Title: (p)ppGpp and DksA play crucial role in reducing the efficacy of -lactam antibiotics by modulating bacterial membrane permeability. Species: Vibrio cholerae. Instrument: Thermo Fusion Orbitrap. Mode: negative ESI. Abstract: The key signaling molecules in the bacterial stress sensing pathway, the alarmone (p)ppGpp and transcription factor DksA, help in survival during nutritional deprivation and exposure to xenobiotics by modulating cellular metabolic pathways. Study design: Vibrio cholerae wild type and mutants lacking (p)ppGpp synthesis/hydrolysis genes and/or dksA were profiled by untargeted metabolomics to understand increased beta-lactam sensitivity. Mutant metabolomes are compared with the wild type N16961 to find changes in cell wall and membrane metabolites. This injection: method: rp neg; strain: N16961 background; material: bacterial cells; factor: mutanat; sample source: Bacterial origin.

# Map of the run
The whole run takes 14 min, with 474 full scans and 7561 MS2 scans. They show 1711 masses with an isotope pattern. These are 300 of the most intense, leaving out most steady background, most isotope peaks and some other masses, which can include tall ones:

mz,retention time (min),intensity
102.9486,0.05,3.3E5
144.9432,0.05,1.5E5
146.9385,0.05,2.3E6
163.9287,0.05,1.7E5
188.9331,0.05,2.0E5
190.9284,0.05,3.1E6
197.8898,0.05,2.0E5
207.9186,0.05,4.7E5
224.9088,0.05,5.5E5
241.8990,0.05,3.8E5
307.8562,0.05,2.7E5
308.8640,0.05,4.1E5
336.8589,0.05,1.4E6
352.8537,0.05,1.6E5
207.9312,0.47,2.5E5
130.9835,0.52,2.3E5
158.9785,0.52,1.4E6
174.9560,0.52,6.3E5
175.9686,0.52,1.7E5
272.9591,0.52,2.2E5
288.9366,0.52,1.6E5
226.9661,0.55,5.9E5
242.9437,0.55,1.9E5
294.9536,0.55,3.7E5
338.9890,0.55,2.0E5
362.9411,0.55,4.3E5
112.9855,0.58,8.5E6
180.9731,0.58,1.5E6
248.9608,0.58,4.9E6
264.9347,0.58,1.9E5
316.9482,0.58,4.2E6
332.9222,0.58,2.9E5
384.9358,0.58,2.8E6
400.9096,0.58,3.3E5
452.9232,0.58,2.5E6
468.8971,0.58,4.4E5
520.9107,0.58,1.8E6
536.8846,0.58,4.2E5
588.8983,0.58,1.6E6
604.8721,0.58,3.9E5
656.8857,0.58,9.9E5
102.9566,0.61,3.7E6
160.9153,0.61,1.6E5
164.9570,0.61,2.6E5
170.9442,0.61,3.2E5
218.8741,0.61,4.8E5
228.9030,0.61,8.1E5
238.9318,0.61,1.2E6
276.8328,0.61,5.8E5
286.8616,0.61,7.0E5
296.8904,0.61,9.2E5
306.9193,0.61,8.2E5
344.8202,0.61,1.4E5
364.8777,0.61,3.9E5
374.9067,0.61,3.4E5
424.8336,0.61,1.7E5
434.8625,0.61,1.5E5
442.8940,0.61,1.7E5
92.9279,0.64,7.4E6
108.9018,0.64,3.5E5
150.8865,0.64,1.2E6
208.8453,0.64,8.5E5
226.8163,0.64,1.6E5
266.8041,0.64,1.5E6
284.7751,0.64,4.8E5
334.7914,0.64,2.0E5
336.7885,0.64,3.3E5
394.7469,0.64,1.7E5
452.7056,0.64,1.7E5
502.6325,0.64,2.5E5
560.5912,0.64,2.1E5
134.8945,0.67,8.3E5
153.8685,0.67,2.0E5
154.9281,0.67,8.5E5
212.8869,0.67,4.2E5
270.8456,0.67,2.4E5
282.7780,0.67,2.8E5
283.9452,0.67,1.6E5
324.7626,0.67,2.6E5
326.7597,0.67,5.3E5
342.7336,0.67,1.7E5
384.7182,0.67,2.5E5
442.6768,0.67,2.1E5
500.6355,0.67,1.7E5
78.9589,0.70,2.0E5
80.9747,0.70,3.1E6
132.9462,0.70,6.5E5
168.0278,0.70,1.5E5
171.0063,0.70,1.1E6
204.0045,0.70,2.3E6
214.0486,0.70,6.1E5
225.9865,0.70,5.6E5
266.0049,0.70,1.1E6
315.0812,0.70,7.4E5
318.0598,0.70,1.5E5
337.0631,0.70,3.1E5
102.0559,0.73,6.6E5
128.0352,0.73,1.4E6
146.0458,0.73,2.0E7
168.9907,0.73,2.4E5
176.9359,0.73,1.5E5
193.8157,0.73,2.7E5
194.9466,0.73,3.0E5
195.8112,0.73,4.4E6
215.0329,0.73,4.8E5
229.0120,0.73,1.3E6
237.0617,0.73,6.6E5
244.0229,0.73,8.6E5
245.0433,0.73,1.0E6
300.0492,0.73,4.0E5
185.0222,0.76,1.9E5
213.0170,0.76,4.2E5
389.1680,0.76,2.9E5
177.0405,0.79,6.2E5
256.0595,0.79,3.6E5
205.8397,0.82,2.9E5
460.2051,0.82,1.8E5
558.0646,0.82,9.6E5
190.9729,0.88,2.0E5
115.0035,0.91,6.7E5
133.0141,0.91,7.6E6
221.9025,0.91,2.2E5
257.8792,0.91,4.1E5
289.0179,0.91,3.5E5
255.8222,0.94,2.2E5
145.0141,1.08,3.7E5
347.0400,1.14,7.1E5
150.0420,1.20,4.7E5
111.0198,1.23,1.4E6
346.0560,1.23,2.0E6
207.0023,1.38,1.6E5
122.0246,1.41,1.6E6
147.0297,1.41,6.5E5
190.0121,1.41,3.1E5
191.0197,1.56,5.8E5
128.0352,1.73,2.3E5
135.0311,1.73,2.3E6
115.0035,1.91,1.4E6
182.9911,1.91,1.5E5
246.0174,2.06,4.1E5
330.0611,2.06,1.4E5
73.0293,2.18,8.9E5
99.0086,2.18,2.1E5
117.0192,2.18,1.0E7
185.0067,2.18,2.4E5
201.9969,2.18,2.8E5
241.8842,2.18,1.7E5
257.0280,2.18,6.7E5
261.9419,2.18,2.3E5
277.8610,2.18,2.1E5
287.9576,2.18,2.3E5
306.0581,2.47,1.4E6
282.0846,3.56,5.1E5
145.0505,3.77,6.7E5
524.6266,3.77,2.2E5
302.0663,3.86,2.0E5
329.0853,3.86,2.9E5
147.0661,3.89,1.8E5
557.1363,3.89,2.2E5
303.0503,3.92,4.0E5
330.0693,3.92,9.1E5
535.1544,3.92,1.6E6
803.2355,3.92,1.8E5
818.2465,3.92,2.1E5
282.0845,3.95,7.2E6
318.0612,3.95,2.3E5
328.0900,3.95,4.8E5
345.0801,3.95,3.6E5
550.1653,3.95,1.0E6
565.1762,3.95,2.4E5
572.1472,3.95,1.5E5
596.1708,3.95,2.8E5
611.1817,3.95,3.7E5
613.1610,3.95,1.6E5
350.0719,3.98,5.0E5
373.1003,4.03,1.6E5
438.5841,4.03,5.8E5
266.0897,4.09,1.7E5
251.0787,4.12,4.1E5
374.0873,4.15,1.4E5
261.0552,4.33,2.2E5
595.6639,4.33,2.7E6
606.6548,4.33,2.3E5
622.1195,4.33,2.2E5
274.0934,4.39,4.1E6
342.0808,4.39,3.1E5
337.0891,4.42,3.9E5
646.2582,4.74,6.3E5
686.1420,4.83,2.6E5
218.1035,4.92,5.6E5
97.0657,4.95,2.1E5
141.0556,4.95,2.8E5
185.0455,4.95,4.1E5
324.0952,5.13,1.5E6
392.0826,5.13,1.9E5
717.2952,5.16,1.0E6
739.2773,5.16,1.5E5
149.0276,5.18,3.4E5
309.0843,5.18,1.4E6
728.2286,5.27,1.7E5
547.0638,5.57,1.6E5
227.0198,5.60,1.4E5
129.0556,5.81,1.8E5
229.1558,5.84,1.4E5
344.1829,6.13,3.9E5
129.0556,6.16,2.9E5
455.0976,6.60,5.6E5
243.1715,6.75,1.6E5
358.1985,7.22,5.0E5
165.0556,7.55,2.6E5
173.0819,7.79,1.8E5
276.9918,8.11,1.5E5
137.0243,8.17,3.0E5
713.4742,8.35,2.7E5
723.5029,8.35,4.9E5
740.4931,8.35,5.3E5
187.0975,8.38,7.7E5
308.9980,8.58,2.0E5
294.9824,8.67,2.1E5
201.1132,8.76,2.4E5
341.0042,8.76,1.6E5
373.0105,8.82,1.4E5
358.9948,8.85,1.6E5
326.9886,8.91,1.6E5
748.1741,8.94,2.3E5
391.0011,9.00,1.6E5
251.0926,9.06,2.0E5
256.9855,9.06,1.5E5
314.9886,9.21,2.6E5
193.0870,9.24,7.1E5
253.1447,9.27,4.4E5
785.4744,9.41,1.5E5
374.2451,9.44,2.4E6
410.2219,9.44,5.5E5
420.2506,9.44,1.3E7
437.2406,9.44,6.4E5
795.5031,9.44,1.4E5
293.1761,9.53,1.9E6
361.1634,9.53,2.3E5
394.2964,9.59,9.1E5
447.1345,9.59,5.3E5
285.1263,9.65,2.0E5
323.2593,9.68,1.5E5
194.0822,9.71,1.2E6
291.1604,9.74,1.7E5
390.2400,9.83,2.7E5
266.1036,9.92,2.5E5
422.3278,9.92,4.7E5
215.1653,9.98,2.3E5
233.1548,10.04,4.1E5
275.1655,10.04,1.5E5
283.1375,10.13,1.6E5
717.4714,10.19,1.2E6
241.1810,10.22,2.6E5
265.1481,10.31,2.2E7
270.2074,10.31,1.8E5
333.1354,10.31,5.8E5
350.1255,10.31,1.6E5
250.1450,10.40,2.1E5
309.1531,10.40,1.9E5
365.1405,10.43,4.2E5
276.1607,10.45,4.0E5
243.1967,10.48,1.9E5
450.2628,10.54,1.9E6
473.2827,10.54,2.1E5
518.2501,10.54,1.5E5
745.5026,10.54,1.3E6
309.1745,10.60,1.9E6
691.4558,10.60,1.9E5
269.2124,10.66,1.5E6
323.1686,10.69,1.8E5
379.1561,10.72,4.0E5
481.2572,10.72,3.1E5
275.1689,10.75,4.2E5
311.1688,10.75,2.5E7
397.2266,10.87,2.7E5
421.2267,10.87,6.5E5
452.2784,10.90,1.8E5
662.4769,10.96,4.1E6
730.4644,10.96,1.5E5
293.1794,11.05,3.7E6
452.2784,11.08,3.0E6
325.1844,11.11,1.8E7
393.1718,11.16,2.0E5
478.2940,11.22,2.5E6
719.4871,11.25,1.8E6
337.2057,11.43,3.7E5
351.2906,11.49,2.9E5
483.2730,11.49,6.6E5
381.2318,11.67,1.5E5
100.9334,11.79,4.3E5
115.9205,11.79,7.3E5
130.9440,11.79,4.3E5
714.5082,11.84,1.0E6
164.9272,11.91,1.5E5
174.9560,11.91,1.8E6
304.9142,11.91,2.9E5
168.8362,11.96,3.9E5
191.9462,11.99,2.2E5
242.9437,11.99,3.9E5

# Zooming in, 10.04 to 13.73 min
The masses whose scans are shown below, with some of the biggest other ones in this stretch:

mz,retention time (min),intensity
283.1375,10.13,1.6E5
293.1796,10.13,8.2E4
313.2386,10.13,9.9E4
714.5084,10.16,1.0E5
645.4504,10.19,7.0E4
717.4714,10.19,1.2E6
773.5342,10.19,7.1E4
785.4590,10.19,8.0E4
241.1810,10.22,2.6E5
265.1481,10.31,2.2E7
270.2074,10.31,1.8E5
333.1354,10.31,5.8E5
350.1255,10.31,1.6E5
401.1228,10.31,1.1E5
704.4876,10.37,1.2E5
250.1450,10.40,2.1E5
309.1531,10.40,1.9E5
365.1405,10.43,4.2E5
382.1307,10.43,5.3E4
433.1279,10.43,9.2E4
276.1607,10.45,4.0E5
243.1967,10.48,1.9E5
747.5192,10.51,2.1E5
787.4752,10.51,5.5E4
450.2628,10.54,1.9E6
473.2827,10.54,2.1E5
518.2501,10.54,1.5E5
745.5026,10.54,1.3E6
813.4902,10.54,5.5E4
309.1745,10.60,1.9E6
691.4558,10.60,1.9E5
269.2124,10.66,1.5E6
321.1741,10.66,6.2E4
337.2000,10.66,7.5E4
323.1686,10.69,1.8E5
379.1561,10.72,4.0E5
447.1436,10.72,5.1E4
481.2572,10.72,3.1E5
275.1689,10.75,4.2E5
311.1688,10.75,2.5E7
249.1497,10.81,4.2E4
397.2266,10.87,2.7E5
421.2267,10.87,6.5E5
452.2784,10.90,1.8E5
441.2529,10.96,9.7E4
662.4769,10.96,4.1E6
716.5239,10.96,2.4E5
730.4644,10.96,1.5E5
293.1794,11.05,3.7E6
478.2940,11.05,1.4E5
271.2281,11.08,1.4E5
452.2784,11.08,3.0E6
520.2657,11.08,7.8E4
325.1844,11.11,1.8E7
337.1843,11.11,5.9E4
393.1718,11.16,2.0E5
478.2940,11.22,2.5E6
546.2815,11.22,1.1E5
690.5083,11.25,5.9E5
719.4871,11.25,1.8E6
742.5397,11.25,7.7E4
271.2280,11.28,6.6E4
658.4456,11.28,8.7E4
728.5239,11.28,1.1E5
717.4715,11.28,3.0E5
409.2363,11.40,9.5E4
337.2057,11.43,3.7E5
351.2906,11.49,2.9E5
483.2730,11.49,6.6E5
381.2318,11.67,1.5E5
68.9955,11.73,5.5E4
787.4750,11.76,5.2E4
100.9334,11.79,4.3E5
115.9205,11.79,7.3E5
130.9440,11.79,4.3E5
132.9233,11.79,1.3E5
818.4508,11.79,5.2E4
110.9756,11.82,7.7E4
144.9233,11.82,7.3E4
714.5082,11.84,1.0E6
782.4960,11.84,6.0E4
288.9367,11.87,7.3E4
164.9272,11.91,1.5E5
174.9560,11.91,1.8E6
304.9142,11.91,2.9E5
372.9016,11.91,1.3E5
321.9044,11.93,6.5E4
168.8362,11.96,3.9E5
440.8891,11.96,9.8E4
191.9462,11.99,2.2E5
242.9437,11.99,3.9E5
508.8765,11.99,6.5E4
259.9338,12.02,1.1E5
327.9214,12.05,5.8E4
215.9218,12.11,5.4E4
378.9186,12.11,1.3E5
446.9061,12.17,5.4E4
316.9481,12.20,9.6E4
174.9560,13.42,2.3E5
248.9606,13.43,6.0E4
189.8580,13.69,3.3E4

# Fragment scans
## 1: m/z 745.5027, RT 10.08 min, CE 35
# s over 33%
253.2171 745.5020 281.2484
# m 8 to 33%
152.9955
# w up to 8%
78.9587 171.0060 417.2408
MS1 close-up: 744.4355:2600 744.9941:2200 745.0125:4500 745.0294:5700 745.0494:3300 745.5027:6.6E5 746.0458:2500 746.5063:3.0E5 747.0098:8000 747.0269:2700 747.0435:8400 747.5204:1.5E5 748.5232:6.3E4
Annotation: Level 3: PG 16:1_18:1 | C40H75O10P | [M-H]-.
Assigned peaks:
152.9955 = C3H6O5P-
253.2171 = C16H29O2-
281.2484 = C18H33O2-
745.5020 = C40H74O10P- (precursor)

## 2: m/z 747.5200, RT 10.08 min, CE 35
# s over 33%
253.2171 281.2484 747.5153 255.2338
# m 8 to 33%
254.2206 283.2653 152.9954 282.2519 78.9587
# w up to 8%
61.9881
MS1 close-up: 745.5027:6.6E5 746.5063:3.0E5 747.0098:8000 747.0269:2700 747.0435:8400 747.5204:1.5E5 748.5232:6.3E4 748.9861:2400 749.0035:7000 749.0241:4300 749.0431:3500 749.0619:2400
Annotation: [M-H]- of PG 34:1, C40H77O10P (rule-based lipid annotation).
Assigned peaks:
78.9587 = O3P-
152.9954 = C3H6O5P-
253.2171 = C16H29O2-
281.2484 = C18H33O2-
747.5153 = C40H76O10P- (precursor)

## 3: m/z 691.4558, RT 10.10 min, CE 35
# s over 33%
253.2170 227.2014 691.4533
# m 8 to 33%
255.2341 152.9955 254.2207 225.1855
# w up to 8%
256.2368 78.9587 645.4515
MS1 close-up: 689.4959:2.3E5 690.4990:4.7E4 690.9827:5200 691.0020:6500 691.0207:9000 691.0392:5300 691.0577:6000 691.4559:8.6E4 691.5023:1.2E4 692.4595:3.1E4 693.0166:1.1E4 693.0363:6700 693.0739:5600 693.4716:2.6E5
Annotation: PG 14:0_16:1, C36H69O10P, [M-H]-; phosphatidylglycerol (or its isomer BMP) by its class-specific fragments.
Assigned peaks:
78.9587 = O3P-
152.9955 = C3H6O5P-
225.1855 = C14H25O2-
227.2014 = C14H27O2-
253.2170 = C16H29O2-
691.4533 = C36H68O10P- (precursor)

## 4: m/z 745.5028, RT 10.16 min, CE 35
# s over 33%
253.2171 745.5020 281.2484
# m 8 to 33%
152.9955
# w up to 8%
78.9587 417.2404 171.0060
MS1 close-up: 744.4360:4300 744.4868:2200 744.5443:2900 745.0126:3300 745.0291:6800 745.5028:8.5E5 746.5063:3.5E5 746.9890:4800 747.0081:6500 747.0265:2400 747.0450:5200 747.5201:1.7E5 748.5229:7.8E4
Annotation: Level 3: PG 16:1_18:1 | C40H75O10P | [M-H]-.
Assigned peaks:
78.9587 = O3P-
152.9955 = C3H6O5P-
253.2171 = C16H29O2-
281.2484 = C18H33O2-
745.5020 = C40H74O10P- (precursor)

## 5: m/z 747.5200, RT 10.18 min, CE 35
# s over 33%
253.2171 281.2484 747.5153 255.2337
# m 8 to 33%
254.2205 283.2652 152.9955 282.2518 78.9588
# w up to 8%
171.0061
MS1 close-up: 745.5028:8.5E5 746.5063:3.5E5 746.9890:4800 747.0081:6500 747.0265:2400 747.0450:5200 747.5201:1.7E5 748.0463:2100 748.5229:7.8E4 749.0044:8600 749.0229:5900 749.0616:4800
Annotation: [M-H]- of PG 34:1, C40H77O10P (rule-based lipid annotation).
Assigned peaks:
78.9588 = O3P-
152.9955 = C3H6O5P-
171.0061 = C3H8O6P-
253.2171 = C16H29O2-
281.2484 = C18H33O2-
747.5153 = C40H76O10P- (precursor)

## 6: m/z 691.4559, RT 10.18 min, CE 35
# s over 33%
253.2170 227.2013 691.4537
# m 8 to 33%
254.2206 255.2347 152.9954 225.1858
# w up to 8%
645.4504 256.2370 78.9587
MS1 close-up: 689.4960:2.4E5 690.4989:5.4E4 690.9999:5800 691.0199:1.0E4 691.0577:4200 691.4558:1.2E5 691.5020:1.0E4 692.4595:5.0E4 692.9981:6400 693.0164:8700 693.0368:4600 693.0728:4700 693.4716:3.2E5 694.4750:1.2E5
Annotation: [M-H]- of PG 14:0_16:1, C36H69O10P (rule-based lipid annotation).
Assigned peaks:
78.9587 = O3P-
152.9954 = C3H6O5P-
225.1858 = C14H25O2-
227.2013 = C14H27O2-
253.2170 = C16H29O2-
645.4504 = C35H66O8P- (CH2O2 lost)
691.4537 = C36H68O10P- (precursor)

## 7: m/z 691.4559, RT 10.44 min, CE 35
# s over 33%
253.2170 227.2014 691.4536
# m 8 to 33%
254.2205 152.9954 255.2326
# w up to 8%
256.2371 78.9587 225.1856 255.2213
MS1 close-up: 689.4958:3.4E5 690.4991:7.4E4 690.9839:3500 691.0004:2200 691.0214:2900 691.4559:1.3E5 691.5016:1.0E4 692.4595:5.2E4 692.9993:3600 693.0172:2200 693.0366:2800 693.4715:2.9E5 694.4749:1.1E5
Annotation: phosphatidylglycerol (or its isomer BMP); PG 14:0_16:1; C36H69O10P; [M-H]-.
Assigned peaks:
78.9587 = O3P-
152.9954 = C3H6O5P-
225.1856 = C14H25O2-
227.2014 = C14H27O2-
253.2170 = C16H29O2-
255.2326 = C16H31O2-
691.4536 = C36H68O10P- (precursor)

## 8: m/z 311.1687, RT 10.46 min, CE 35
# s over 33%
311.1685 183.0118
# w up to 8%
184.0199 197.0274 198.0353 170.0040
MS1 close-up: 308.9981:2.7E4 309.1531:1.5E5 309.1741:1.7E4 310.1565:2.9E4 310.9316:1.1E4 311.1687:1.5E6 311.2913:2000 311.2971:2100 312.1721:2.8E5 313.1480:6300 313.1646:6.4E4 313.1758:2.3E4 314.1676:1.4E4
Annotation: C17H27O3S-; most likely C17H28O3S as [M-H]-. No structure assigned. Estimated probability 0.99. Class: Benzene and substituted derivatives.
Candidates for C17H28O3S [M-H]-, with the chance of each:
4-undecan-3-ylbenzenesulfonic acid, CCCCCCCCC(CC)c1ccc(S(=O)(=O)O)cc1 0.13
4-undecan-6-ylbenzenesulfonic acid, CCCCCC(CCCCC)c1ccc(S(=O)(=O)O)cc1 0.11
C11-LAS, CCCCCCC(CCCC)c1ccc(S(=O)(=O)O)cc1 0.07
4-undecan-2-ylbenzenesulfonic acid, CCCCCCCCCC(C)c1ccc(S(=O)(=O)O)cc1 0.07
something else 0.62
Assigned peaks:
183.0118 = C8H7O3S- (C9H20 lost)
184.0199 = C8H8O3S-•
197.0274 = C9H9O3S- (C8H18 lost)
311.1685 = C17H27O3S- (precursor)

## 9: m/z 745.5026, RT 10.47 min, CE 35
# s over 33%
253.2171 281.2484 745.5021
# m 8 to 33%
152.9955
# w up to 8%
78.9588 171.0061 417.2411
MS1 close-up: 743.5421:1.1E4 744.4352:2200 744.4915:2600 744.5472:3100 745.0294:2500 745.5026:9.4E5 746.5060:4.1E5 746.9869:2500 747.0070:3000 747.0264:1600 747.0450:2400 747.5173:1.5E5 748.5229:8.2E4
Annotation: The fragments point to phosphatidylglycerol (or its isomer BMP): PG 16:1_18:1, C40H75O10P, [M-H]-.
Assigned peaks:
152.9955 = C3H6O5P-
253.2171 = C16H29O2-
281.2484 = C18H33O2-
745.5021 = C40H74O10P- (precursor)

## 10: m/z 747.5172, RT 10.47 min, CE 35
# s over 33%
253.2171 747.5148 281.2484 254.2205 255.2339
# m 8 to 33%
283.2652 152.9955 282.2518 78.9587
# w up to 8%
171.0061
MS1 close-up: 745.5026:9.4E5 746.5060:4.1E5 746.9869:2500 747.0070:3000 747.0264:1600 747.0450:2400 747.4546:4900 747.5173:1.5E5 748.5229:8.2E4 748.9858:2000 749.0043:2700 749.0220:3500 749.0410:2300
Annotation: Fragments are those of a phosphatidylglycerol (or its isomer BMP). Mass fits PG 34:1, C40H77O10P, as [M-H]-.
Assigned peaks:
78.9587 = O3P-
152.9955 = C3H6O5P-
253.2171 = C16H29O2-
281.2484 = C18H33O2-
747.5148 = C40H76O10P- (precursor)

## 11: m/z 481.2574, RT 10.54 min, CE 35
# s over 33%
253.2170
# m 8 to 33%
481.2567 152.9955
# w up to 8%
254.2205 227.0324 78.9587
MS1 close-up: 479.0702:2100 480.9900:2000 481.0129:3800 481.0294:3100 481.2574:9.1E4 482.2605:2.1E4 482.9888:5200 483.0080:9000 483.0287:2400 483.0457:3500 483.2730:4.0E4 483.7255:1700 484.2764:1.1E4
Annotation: Level 3: LPG 16:1 | C22H43O9P | [M-H]-.
Assigned peaks:
152.9955 = C3H6O5P-
253.2170 = C16H29O2-
481.2567 = C22H42O9P- (precursor)

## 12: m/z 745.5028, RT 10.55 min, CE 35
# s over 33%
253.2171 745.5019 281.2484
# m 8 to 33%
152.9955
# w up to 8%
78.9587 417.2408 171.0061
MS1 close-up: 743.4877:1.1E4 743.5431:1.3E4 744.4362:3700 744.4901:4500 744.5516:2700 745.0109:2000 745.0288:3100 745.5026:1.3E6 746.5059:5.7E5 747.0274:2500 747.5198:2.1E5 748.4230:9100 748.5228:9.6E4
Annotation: Fragments are those of a phosphatidylglycerol (or its isomer BMP). Mass fits PG 16:1_18:1, C40H75O10P, as [M-H]-.
Assigned peaks:
78.9587 = O3P-
152.9955 = C3H6O5P-
253.2171 = C16H29O2-
281.2484 = C18H33O2-
745.5019 = C40H74O10P- (precursor)

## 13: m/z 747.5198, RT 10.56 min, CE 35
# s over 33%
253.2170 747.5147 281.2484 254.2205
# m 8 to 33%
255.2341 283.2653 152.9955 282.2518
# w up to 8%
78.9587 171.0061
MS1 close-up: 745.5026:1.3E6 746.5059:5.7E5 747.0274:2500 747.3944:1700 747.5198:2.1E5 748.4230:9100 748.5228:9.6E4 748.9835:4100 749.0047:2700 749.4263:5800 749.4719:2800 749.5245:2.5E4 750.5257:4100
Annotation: Fragments are those of a phosphatidylglycerol (or its isomer BMP). Mass fits PG 16:1_18:0, C40H77O10P, as [M-H]-.
Assigned peaks:
78.9587 = O3P-
152.9955 = C3H6O5P-
171.0061 = C3H8O6P-
253.2170 = C16H29O2-
281.2484 = C18H33O2-
747.5147 = C40H76O10P- (precursor)

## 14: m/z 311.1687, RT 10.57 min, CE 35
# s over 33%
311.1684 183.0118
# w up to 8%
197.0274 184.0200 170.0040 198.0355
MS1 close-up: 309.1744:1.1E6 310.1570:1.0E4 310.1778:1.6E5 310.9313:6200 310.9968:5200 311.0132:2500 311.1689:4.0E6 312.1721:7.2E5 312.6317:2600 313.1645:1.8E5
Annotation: Ion formula C17H27O3S-; adduct and structure open. Estimated probability 1.00. Class: Benzene and substituted derivatives.
Assigned peaks:
183.0118 = C8H7O3S- (C9H20 lost)
184.0200 = C8H8O3S-•
197.0274 = C9H9O3S- (C8H18 lost)
311.1684 = C17H27O3S- (precursor)

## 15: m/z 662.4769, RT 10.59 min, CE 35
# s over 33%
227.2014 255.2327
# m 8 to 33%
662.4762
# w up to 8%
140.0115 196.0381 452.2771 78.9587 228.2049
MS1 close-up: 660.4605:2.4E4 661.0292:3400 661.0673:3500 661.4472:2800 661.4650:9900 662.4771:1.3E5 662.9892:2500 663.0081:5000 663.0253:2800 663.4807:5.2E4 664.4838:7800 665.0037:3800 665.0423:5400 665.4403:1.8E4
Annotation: The fragments point to phosphatidylethanolamine: PE 14:0_16:0, C35H70NO8P, [M-H]-. The spectrum gives chain length, not branching or attachment site.
Assigned peaks:
227.2014 = C14H27O2-
255.2327 = C16H31O2-
662.4762 = C35H69NO8P- (precursor)

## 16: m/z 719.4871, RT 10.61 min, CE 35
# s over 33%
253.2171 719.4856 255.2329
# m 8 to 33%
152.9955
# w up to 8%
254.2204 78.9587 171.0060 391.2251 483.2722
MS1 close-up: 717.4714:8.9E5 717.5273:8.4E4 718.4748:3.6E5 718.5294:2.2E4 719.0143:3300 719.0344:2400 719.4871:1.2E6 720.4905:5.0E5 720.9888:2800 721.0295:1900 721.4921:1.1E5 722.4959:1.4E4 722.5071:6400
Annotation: Fragments are those of a phosphatidylglycerol (or its isomer BMP). Mass fits PG 16:0_16:1, C38H73O10P, as [M-H]-.
Assigned peaks:
152.9955 = C3H6O5P-
253.2171 = C16H29O2-
255.2329 = C16H31O2-
719.4856 = C38H72O10P- (precursor)

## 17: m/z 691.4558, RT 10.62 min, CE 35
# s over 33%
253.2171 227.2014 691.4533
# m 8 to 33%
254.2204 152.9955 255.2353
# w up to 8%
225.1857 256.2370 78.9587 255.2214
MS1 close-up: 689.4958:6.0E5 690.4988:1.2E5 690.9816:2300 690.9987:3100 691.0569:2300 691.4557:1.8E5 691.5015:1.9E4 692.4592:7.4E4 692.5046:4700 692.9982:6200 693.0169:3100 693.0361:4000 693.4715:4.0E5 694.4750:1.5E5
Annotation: PG 14:0_16:1, C36H69O10P, [M-H]-; phosphatidylglycerol (or its isomer BMP) by its class-specific fragments.
Assigned peaks:
78.9587 = O3P-
152.9955 = C3H6O5P-
225.1857 = C14H25O2-
227.2014 = C14H27O2-
253.2171 = C16H29O2-
691.4533 = C36H68O10P- (precursor)

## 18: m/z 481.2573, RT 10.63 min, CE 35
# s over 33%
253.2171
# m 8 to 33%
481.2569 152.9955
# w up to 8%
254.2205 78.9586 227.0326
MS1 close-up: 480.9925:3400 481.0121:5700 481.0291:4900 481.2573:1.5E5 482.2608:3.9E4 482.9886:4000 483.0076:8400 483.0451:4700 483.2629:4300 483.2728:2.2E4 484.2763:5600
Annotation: Fragments are those of a lysophosphatidylglycerol. Mass fits LPG 16:1, C22H43O9P, as [M-H]-.
Assigned peaks:
152.9955 = C3H6O5P-
253.2171 = C16H29O2-
481.2569 = C22H42O9P- (precursor)

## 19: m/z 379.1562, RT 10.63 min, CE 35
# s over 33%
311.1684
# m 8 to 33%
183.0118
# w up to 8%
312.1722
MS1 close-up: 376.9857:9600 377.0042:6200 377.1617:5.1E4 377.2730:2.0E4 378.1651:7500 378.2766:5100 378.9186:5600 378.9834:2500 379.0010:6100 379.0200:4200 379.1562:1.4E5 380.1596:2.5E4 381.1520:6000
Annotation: Comes out with scan 8, and the two masses fit one molecule, C17H28O3S, as [M-H]- there and [M-H+HCOONa]- here. So this ion is probably C18H28NaO5S-.
Assigned peaks:
183.0118 = C8H7O3S- (C10H21NaO2 lost)
311.1684 = C17H27O3S- (CHNaO2 lost)

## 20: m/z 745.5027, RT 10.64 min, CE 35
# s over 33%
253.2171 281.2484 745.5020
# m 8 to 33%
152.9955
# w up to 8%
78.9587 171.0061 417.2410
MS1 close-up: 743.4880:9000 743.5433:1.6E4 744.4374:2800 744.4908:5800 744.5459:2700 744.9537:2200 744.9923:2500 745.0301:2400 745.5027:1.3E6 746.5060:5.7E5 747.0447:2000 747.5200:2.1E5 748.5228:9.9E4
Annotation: The fragments point to phosphatidylglycerol (or its isomer BMP): PG 16:1_18:1, C40H75O10P, [M-H]-.
Assigned peaks:
152.9955 = C3H6O5P-
253.2171 = C16H29O2-
281.2484 = C18H33O2-
745.5020 = C40H74O10P- (precursor)

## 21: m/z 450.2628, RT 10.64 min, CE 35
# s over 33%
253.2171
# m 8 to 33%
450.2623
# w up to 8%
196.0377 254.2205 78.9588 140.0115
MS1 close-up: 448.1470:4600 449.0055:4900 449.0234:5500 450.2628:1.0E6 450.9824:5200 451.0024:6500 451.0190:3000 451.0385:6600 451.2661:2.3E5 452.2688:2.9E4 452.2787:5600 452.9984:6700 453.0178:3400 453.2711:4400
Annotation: Level 3: LPE 16:1 | C21H42NO7P | [M-H]-. The chain is known only by its carbons and double bonds.
Assigned peaks:
78.9588 = O3P-
196.0377 = C5H11NO5P-
253.2171 = C16H29O2- (C5H12NO5P lost)
450.2623 = C21H41NO7P- (precursor)

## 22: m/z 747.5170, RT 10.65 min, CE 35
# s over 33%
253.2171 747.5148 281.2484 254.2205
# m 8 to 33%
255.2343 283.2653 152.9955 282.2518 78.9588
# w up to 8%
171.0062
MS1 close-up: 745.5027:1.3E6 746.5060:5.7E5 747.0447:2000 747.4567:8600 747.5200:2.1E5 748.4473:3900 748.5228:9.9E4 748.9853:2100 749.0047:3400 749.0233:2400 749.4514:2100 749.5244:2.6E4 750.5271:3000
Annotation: phosphatidylglycerol (or its isomer BMP); PG 16:1_18:0; C40H77O10P; [M-H]-.
Assigned peaks:
78.9588 = O3P-
152.9955 = C3H6O5P-
171.0062 = C3H8O6P-
253.2171 = C16H29O2-
281.2484 = C18H33O2-
747.5148 = C40H76O10P- (precursor)

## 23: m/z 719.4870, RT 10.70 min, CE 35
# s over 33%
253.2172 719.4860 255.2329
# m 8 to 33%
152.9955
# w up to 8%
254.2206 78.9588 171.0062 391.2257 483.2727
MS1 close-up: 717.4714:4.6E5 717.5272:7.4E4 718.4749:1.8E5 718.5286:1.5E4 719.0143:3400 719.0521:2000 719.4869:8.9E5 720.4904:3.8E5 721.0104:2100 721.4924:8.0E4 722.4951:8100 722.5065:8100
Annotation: [M-H]- of PG 16:0_16:1, C38H73O10P (rule-based lipid annotation). Double-bond positions are not determined.
Assigned peaks:
152.9955 = C3H6O5P-
253.2172 = C16H29O2-
255.2329 = C16H31O2-
719.4860 = C38H72O10P- (precursor)

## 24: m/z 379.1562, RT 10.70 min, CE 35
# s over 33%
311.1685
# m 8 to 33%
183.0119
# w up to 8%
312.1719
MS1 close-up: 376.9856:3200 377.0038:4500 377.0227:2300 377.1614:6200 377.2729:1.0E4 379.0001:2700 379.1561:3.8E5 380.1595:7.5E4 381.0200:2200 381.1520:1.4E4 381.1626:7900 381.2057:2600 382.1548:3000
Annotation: This mass peaks at the same time as that of scan 8, and together they fit one molecule, C17H28O3S, as [M-H]- there and [M-H+HCOONa]- here. That would make the ion C18H28NaO5S-.
Assigned peaks:
183.0119 = C8H7O3S- (C10H21NaO2 lost)
311.1685 = C17H27O3S- (CHNaO2 lost)

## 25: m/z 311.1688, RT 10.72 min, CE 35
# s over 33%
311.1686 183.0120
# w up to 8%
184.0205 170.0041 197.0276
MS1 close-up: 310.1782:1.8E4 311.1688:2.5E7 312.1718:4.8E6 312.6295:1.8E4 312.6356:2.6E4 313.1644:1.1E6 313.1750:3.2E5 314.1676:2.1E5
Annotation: Ion formula C17H27O3S-; adduct and structure open. Estimated probability 1.00.
Assigned peaks:
183.0120 = C8H7O3S- (C9H20 lost)
311.1686 = C17H27O3S- (precursor)

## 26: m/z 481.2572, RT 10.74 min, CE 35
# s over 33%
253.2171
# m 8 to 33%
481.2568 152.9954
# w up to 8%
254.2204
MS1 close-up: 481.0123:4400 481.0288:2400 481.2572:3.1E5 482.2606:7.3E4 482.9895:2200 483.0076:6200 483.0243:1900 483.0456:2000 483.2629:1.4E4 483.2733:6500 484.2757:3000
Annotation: Lipid: LPG 16:1 (C22H43O9P, [M-H]-). The chain is known only by its carbons and double bonds.
Assigned peaks:
152.9954 = C3H6O5P-
253.2171 = C16H29O2-
481.2568 = C22H42O9P- (precursor)

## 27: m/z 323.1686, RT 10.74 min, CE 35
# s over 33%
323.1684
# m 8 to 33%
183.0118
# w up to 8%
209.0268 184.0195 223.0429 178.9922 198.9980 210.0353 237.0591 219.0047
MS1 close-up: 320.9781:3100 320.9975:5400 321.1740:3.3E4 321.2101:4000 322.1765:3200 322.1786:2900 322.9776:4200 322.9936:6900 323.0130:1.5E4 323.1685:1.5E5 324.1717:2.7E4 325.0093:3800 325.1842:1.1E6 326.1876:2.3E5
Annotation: Ion formula C18H27O3S-; adduct and structure open. Estimated probability 0.99.
Assigned peaks:
183.0118 = C8H7O3S- (C10H20 lost)
184.0195 = C8H8O3S-•
209.0268 = C10H9O3S- (C8H18 lost)
210.0353 = C10H10O3S-•
223.0429 = C11H11O3S- (C7H16 lost)
237.0591 = C12H13O3S- (C6H14 lost)
323.1684 = C18H27O3S- (precursor)

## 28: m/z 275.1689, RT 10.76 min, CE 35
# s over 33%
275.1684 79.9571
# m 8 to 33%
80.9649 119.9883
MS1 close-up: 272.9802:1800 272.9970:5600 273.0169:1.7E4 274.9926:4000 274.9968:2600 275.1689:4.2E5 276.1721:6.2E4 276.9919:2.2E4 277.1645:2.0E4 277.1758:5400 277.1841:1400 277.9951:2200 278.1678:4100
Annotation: C14H27O3S-; most likely C14H28O3S as [M-H]-. No structure assigned. Estimated probability 1.00. Class: Organic sulfonic acids and derivatives.
Candidates for C14H28O3S [M-H]-, with the chance of each:
tetradec-1-ene-1-sulfonic acid, CCCCCCCCCCCCC=CS(=O)(=O)O 0.44
something else 0.56
Assigned peaks:
80.9649 = HO3S- (C14H26 lost)
275.1684 = C14H27O3S- (precursor)

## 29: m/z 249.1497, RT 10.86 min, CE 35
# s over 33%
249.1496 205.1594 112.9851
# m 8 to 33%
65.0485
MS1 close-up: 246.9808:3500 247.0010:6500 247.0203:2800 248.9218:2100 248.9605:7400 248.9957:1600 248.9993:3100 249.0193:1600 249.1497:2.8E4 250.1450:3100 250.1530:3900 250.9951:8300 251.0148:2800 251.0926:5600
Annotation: Ion formula C15H21O3-; adduct and structure open.

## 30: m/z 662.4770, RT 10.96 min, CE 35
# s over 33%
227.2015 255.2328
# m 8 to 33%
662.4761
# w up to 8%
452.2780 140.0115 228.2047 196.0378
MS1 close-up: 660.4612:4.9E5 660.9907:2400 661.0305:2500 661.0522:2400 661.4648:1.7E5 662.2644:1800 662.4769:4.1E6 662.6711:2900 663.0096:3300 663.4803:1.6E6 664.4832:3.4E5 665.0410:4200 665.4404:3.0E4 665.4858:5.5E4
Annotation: Level 3: PE 14:0_16:0 | C35H70NO8P | [M-H]-.
Assigned peaks:
227.2015 = C14H27O2-
255.2328 = C16H31O2-
662.4761 = C35H69NO8P- (precursor)

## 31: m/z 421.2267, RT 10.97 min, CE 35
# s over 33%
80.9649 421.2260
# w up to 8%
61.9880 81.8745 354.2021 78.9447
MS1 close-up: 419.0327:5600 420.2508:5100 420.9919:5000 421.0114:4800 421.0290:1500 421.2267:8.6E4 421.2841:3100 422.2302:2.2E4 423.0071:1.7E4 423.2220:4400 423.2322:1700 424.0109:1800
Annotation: C20H37O7S-; most likely C20H38O7S as [M-H]-. No structure assigned. Estimated probability 0.92. Class: Fatty Acyls.
Candidates for C20H38O7S [M-H]-, with the chance of each:
Docusate, CCCCC(CC)COC(=O)CC(C(=O)OCC(CC)CCCC)S(=O)(=O)O 0.47
1,4-dioctoxy-1,4-dioxobutane-2-sulfonic acid, CCCCCCCCOC(=O)CC(C(=O)OCCCCCCCC)S(=O)(=O)O 0.11
1,4-di(octan-3-yloxy)-1,4-dioxobutane-2-sulfonic acid, CCCCCC(CC)OC(=O)CC(C(=O)OC(CC)CCCCC)S(=O)(=O)O 0.03
something else 0.39
Assigned peaks:
80.9649 = HO3S-
421.2260 = C20H37O7S- (precursor)

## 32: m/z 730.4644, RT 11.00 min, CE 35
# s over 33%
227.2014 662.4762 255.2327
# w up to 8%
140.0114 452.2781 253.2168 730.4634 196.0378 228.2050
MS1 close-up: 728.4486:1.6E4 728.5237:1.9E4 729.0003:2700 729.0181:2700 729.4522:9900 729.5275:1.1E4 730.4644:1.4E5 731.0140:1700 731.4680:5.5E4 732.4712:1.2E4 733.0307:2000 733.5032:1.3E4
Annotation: This mass peaks at the same time as that of scan 15, and together they fit one molecule, C35H70NO8P, as [M-H]- there and [M-H+HCOONa]- here. Lipid PE 30:0 (C35H70NO8P, [M-H+HCOONa]-); chains and positions are not fixed. Another ion of the same compound would help confirm this. Estimated probability 0.92.
Assigned peaks:
227.2014 = C14H27O2-
255.2327 = C16H31O2-
662.4762 = C35H69NO8P- (CHNaO2 lost)
730.4634 = C36H70NNaO10P- (precursor)

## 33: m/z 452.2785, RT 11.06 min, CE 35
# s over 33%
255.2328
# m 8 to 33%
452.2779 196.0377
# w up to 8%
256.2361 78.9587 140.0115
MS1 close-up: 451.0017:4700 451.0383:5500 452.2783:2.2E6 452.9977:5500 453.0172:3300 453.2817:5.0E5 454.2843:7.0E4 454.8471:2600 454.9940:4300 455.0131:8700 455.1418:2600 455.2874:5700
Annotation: [M-H]- of LPE 16:0, C21H44NO7P (rule-based lipid annotation).
Assigned peaks:
78.9587 = O3P-
196.0377 = C5H11NO5P-
255.2328 = C16H31O2- (C5H12NO5P lost)
452.2779 = C21H43NO7P- (precursor)

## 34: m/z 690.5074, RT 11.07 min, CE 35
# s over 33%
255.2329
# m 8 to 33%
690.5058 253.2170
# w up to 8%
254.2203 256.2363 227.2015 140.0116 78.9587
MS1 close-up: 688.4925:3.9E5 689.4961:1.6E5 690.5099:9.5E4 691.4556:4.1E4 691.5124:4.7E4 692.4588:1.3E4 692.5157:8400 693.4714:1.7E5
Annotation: Fragments are those of a phosphatidylethanolamine. Mass fits PE 16:0_16:0, C37H74NO8P, as [M-H]-. Branching and the place of the chain on the backbone are not determined.
Assigned peaks:
227.2015 = C14H27O2-
253.2170 = C16H29O2-
255.2329 = C16H31O2-
690.5058 = C37H73NO8P- (precursor)

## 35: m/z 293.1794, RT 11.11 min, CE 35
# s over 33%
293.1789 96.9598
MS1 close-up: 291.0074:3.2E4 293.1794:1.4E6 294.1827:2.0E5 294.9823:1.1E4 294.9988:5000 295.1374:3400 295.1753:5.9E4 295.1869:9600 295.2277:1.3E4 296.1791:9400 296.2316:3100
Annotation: C14H29O4S-; most likely C14H30O4S as [M-H]-. No structure assigned. Estimated probability 0.98. Class: Organic sulfuric acids and derivatives.
Assigned peaks:
96.9598 = HO4S- (C14H28 lost)
293.1789 = C14H29O4S- (precursor)

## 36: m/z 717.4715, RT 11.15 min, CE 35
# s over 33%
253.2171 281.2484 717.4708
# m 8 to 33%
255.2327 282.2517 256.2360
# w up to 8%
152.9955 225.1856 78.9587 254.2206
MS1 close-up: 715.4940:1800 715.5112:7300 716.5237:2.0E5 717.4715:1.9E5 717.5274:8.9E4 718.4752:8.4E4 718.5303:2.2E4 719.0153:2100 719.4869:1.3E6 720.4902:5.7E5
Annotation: Level 3: PG 16:1_16:1 | C38H71O10P | [M-H]-.
Assigned peaks:
152.9955 = C3H6O5P-
253.2171 = C16H29O2-
255.2327 = C16H31O2-
281.2484 = C18H33O2-
717.4708 = C38H70O10P- (precursor)

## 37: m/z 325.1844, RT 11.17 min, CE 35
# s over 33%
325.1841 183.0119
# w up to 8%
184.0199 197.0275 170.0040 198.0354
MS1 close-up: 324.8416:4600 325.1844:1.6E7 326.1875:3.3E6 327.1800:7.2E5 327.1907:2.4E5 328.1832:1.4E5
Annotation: Ion formula C18H29O3S-; adduct and structure open. Estimated probability 1.00. Class: Benzene and substituted derivatives.
Assigned peaks:
183.0119 = C8H7O3S- (C10H22 lost)
184.0199 = C8H8O3S-•
325.1841 = C18H29O3S- (precursor)

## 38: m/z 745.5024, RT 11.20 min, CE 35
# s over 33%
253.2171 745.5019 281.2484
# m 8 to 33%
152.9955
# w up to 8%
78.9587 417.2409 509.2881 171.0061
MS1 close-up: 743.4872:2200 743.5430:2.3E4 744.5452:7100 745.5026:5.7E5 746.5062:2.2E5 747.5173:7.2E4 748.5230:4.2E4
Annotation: Level 3: PG 16:1_18:1 | C40H75O10P | [M-H]-.
Assigned peaks:
78.9587 = O3P-
152.9955 = C3H6O5P-
253.2171 = C16H29O2-
281.2484 = C18H33O2-
745.5019 = C40H74O10P- (precursor)

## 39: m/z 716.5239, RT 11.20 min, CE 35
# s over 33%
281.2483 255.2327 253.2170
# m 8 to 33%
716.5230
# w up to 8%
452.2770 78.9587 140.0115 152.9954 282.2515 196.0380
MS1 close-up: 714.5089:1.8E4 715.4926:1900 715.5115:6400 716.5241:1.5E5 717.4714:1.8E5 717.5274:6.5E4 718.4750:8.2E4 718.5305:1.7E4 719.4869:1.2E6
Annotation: [M-H]- of PE 16:0_18:1, C39H76NO8P (rule-based lipid annotation).
Assigned peaks:
253.2170 = C16H29O2-
255.2327 = C16H31O2-
281.2483 = C18H33O2-
716.5230 = C39H75NO8P- (precursor)

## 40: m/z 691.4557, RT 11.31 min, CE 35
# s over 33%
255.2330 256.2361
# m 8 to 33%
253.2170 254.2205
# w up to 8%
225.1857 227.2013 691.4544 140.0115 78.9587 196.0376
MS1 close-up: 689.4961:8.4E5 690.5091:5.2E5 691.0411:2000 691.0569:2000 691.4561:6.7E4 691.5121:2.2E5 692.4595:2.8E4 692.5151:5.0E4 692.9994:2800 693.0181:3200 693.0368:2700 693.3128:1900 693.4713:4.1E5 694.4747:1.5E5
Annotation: Ion formula C36H68O10P-; adduct and structure open. Estimated probability 1.00. Class: Glycerophospholipids.
Assigned peaks:
225.1857 = C14H25O2-
227.2013 = C14H27O2-
253.2170 = C16H29O2-
255.2330 = C16H31O2-
691.4544 = C36H68O10P- (precursor)

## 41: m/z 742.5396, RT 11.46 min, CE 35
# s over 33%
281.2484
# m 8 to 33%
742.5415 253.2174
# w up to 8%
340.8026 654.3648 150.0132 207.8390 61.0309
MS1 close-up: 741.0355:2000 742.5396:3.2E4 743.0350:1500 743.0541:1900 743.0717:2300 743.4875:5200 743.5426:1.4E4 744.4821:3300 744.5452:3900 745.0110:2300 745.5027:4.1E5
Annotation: C41H77NO8P-; most likely C41H78NO8P as [M-H]-. No structure assigned. Estimated probability 0.97. Class: Glycerophospholipids.
Assigned peaks:
253.2174 = C16H29O2-
281.2484 = C18H33O2-
742.5415 = C41H77NO8P- (precursor)

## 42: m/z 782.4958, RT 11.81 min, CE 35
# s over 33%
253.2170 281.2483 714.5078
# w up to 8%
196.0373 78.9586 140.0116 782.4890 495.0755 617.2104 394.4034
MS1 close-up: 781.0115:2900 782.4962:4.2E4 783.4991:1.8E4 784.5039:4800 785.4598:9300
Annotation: Ion formula C40H74NNaO10P-; adduct and structure open. Estimated probability 0.97. Class: Glycerophospholipids. Another ion of the same compound would help confirm this.
Assigned peaks:
253.2170 = C16H29O2-
281.2483 = C18H33O2-
714.5078 = C39H73NO8P- (CHNaO2 lost)
782.4890 = C40H74NNaO10P- (precursor)

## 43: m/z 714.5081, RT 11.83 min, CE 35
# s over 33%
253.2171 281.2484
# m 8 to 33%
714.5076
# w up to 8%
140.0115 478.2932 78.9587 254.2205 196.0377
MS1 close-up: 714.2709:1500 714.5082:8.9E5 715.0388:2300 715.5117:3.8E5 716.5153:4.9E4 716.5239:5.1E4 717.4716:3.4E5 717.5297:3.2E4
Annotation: [M-H]- of PE 16:1_18:1, C39H74NO8P (rule-based lipid annotation).
Assigned peaks:
253.2171 = C16H29O2-
281.2484 = C18H33O2-
714.5076 = C39H73NO8P- (precursor)

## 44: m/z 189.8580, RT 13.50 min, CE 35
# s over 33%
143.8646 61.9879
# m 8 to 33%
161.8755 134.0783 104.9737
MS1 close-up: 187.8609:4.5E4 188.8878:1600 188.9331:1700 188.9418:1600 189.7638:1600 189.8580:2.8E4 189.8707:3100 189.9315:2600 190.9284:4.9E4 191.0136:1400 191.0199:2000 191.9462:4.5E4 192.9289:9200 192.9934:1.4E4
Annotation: Likely inorganic or metal-containing ion. This scan alone may not settle the call. Estimated probability 0.78.

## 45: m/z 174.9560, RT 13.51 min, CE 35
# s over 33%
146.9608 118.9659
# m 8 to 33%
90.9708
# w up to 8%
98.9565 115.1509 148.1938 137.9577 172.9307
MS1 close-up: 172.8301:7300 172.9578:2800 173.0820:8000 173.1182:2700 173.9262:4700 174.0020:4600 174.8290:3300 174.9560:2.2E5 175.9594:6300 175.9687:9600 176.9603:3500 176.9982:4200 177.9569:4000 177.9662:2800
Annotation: Reads as calcium adduct ion (CaC3H3O6-). Estimated probability 0.89.

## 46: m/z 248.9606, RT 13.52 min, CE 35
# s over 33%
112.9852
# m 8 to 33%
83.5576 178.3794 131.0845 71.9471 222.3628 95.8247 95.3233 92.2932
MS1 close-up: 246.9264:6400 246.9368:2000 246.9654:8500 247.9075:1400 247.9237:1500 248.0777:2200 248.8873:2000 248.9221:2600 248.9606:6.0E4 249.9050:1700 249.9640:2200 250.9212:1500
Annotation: Likely inorganic or metal-containing ion. This scan alone may not settle the call. Estimated probability 0.78.

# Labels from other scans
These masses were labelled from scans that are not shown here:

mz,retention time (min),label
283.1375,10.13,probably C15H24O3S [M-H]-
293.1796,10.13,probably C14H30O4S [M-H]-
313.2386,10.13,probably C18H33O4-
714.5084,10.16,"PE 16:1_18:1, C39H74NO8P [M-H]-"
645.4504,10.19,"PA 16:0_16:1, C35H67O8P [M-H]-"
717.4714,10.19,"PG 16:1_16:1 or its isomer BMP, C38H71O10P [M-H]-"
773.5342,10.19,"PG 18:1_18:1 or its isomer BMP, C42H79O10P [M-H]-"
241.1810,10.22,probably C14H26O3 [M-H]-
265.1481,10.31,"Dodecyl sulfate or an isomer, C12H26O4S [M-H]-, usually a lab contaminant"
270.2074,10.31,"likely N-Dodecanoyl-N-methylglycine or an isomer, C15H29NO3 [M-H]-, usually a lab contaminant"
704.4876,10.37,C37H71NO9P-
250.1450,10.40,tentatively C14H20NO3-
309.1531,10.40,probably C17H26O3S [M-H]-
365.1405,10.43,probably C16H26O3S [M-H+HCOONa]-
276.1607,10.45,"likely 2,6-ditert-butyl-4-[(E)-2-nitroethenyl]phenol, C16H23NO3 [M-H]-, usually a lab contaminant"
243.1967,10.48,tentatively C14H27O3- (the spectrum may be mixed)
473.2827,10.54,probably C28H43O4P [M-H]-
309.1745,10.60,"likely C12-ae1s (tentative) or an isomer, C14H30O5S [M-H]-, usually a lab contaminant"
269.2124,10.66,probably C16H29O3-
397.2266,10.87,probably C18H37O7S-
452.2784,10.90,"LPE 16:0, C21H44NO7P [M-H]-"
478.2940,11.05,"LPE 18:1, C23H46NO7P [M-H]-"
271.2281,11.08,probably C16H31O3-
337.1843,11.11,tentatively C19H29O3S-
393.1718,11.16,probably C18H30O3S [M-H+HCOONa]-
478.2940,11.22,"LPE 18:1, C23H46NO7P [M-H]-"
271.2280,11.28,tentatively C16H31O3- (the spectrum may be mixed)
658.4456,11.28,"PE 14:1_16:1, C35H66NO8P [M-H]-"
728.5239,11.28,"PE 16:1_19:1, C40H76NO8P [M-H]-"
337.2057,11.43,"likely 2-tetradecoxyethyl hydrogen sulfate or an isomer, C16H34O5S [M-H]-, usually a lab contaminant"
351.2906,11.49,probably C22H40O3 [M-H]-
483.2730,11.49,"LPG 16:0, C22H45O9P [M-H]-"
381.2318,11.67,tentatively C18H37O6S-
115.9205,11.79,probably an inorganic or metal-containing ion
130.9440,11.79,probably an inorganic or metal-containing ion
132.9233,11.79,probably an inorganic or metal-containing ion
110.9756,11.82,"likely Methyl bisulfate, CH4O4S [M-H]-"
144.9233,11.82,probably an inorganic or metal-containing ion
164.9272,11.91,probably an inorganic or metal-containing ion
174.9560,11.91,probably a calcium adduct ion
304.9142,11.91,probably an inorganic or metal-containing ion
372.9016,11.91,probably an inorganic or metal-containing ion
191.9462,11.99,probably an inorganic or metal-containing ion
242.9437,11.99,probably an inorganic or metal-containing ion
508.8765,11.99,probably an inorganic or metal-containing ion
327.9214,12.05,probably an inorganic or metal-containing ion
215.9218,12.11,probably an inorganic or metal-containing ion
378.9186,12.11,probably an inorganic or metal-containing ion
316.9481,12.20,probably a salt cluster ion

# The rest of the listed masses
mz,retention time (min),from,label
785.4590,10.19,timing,probably [M-H+HCOONa]- of the molecule that gives 717.4714 (PG 16:1_16:1 or its isomer BMP)
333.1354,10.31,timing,"probably [M-H+HCOONa]- of the molecule that gives 265.1481 (Dodecyl sulfate or an isomer), usually a lab contaminant"
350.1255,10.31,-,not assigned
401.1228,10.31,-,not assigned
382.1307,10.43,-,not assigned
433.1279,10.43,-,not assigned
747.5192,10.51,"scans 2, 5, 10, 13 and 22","PG 34:1 or its isomer BMP, C40H77O10P [M-H]-"
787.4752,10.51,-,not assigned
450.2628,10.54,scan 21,"LPE 16:1, C21H42NO7P [M-H]-"
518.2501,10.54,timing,probably [M-H+HCOONa]- of the molecule that gives 450.2628 (LPE 16:1)
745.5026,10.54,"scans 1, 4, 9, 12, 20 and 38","PG 16:1_18:1 or its isomer BMP, C40H75O10P [M-H]-"
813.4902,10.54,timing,probably [M-H+HCOONa]- of the molecule that gives 745.5026 (PG 16:1_18:1 or its isomer BMP)
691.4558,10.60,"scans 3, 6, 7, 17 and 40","PG 14:0_16:1 or its isomer BMP, C36H69O10P [M-H]-"
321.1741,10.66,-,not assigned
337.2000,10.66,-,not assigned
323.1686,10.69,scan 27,C18H27O3S-
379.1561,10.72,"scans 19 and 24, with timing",probably [M-H+HCOONa]- of the molecule that gives 311.1688 (C17H28O3S)
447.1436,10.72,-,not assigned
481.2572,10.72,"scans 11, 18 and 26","LPG 16:1, C22H43O9P [M-H]-"
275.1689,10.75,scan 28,probably C14H28O3S [M-H]-
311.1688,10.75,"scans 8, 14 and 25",probably C17H28O3S [M-H]-
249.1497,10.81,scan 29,probably C15H21O3-
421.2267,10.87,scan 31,probably C20H38O7S [M-H]-
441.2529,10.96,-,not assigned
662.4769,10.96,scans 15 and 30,"PE 14:0_16:0, C35H70NO8P [M-H]-"
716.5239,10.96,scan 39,"PE 16:0_18:1, C39H76NO8P [M-H]-"
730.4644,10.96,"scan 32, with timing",probably [M-H+HCOONa]- of the molecule that gives 662.4769 (PE 14:0_16:0)
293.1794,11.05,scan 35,probably C14H30O4S [M-H]-
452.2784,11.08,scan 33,"LPE 16:0, C21H44NO7P [M-H]-"
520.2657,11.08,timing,probably [M-H+HCOONa]- of the molecule that gives 452.2784 (LPE 16:0)
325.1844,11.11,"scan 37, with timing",probably [M-H]- of the molecule that gives 393.1718 (C18H30O3S)
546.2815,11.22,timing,probably [M-H+HCOONa]- of the molecule that gives 478.2940 (LPE 18:1)
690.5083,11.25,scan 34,"PE 16:0_16:0, C37H74NO8P [M-H]-"
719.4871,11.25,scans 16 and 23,"PG 16:0_16:1 or its isomer BMP, C38H73O10P [M-H]-"
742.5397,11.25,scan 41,probably C41H78NO8P [M-H]-
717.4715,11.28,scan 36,"PG 16:1_16:1 or its isomer BMP, C38H71O10P [M-H]-"
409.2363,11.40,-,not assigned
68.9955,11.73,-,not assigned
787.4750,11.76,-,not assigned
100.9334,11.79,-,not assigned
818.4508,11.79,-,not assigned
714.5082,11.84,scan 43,"PE 16:1_18:1, C39H74NO8P [M-H]-"
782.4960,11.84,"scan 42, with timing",probably [M-H+HCOONa]- of the molecule that gives 714.5082 (PE 16:1_18:1)
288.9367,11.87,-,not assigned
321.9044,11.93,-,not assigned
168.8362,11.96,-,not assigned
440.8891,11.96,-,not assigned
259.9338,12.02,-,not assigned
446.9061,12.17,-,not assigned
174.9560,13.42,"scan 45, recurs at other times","probably a calcium adduct ion (perhaps background, or a peak's tail)"
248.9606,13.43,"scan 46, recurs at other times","probably an inorganic or metal-containing ion (perhaps background, or a peak's tail)"
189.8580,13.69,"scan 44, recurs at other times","probably an inorganic or metal-containing ion (perhaps background, or a peak's tail)"

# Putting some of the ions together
- At 10.19 min, 2 masses probably come from one molecule, PG 16:1_16:1 or its isomer BMP (C38H71O10P): 717.4714 [M-H]- and 785.4590 [M-H+HCOONa]-.
- At 10.31 min, 2 masses probably come from one molecule, Dodecyl sulfate or an isomer (C12H26O4S), usually a lab contaminant: 265.1481 [M-H]- and 333.1354 [M-H+HCOONa]-.
- At 10.54 min, 2 masses probably come from one molecule, LPE 16:1 (C21H42NO7P): 450.2628 [M-H]- and 518.2501 [M-H+HCOONa]-.
- At 10.54 min, 2 masses probably come from one molecule, PG 16:1_18:1 or its isomer BMP (C40H75O10P): 745.5026 [M-H]- and 813.4902 [M-H+HCOONa]-.
- At 10.75 min, 2 masses probably come from one molecule, C17H28O3S: 311.1688 [M-H]- and 379.1561 [M-H+HCOONa]-.
- At 10.96 min, 2 masses probably come from one molecule, PE 14:0_16:0 (C35H70NO8P): 662.4769 [M-H]- and 730.4644 [M-H+HCOONa]-.
- At 11.08 min, 2 masses probably come from one molecule, LPE 16:0 (C21H44NO7P): 452.2784 [M-H]- and 520.2657 [M-H+HCOONa]-.
- At 11.16 min, 2 masses probably come from one molecule, C18H30O3S: 393.1718 [M-H+HCOONa]- and 325.1844 [M-H]-.
- At 11.22 min, 2 masses probably come from one molecule, LPE 18:1 (C23H46NO7P): 478.2940 [M-H]- and 546.2815 [M-H+HCOONa]-.
- At 11.84 min, 2 masses probably come from one molecule, PE 16:1_18:1 (C39H74NO8P): 714.5082 [M-H]- and 782.4960 [M-H+HCOONa]-.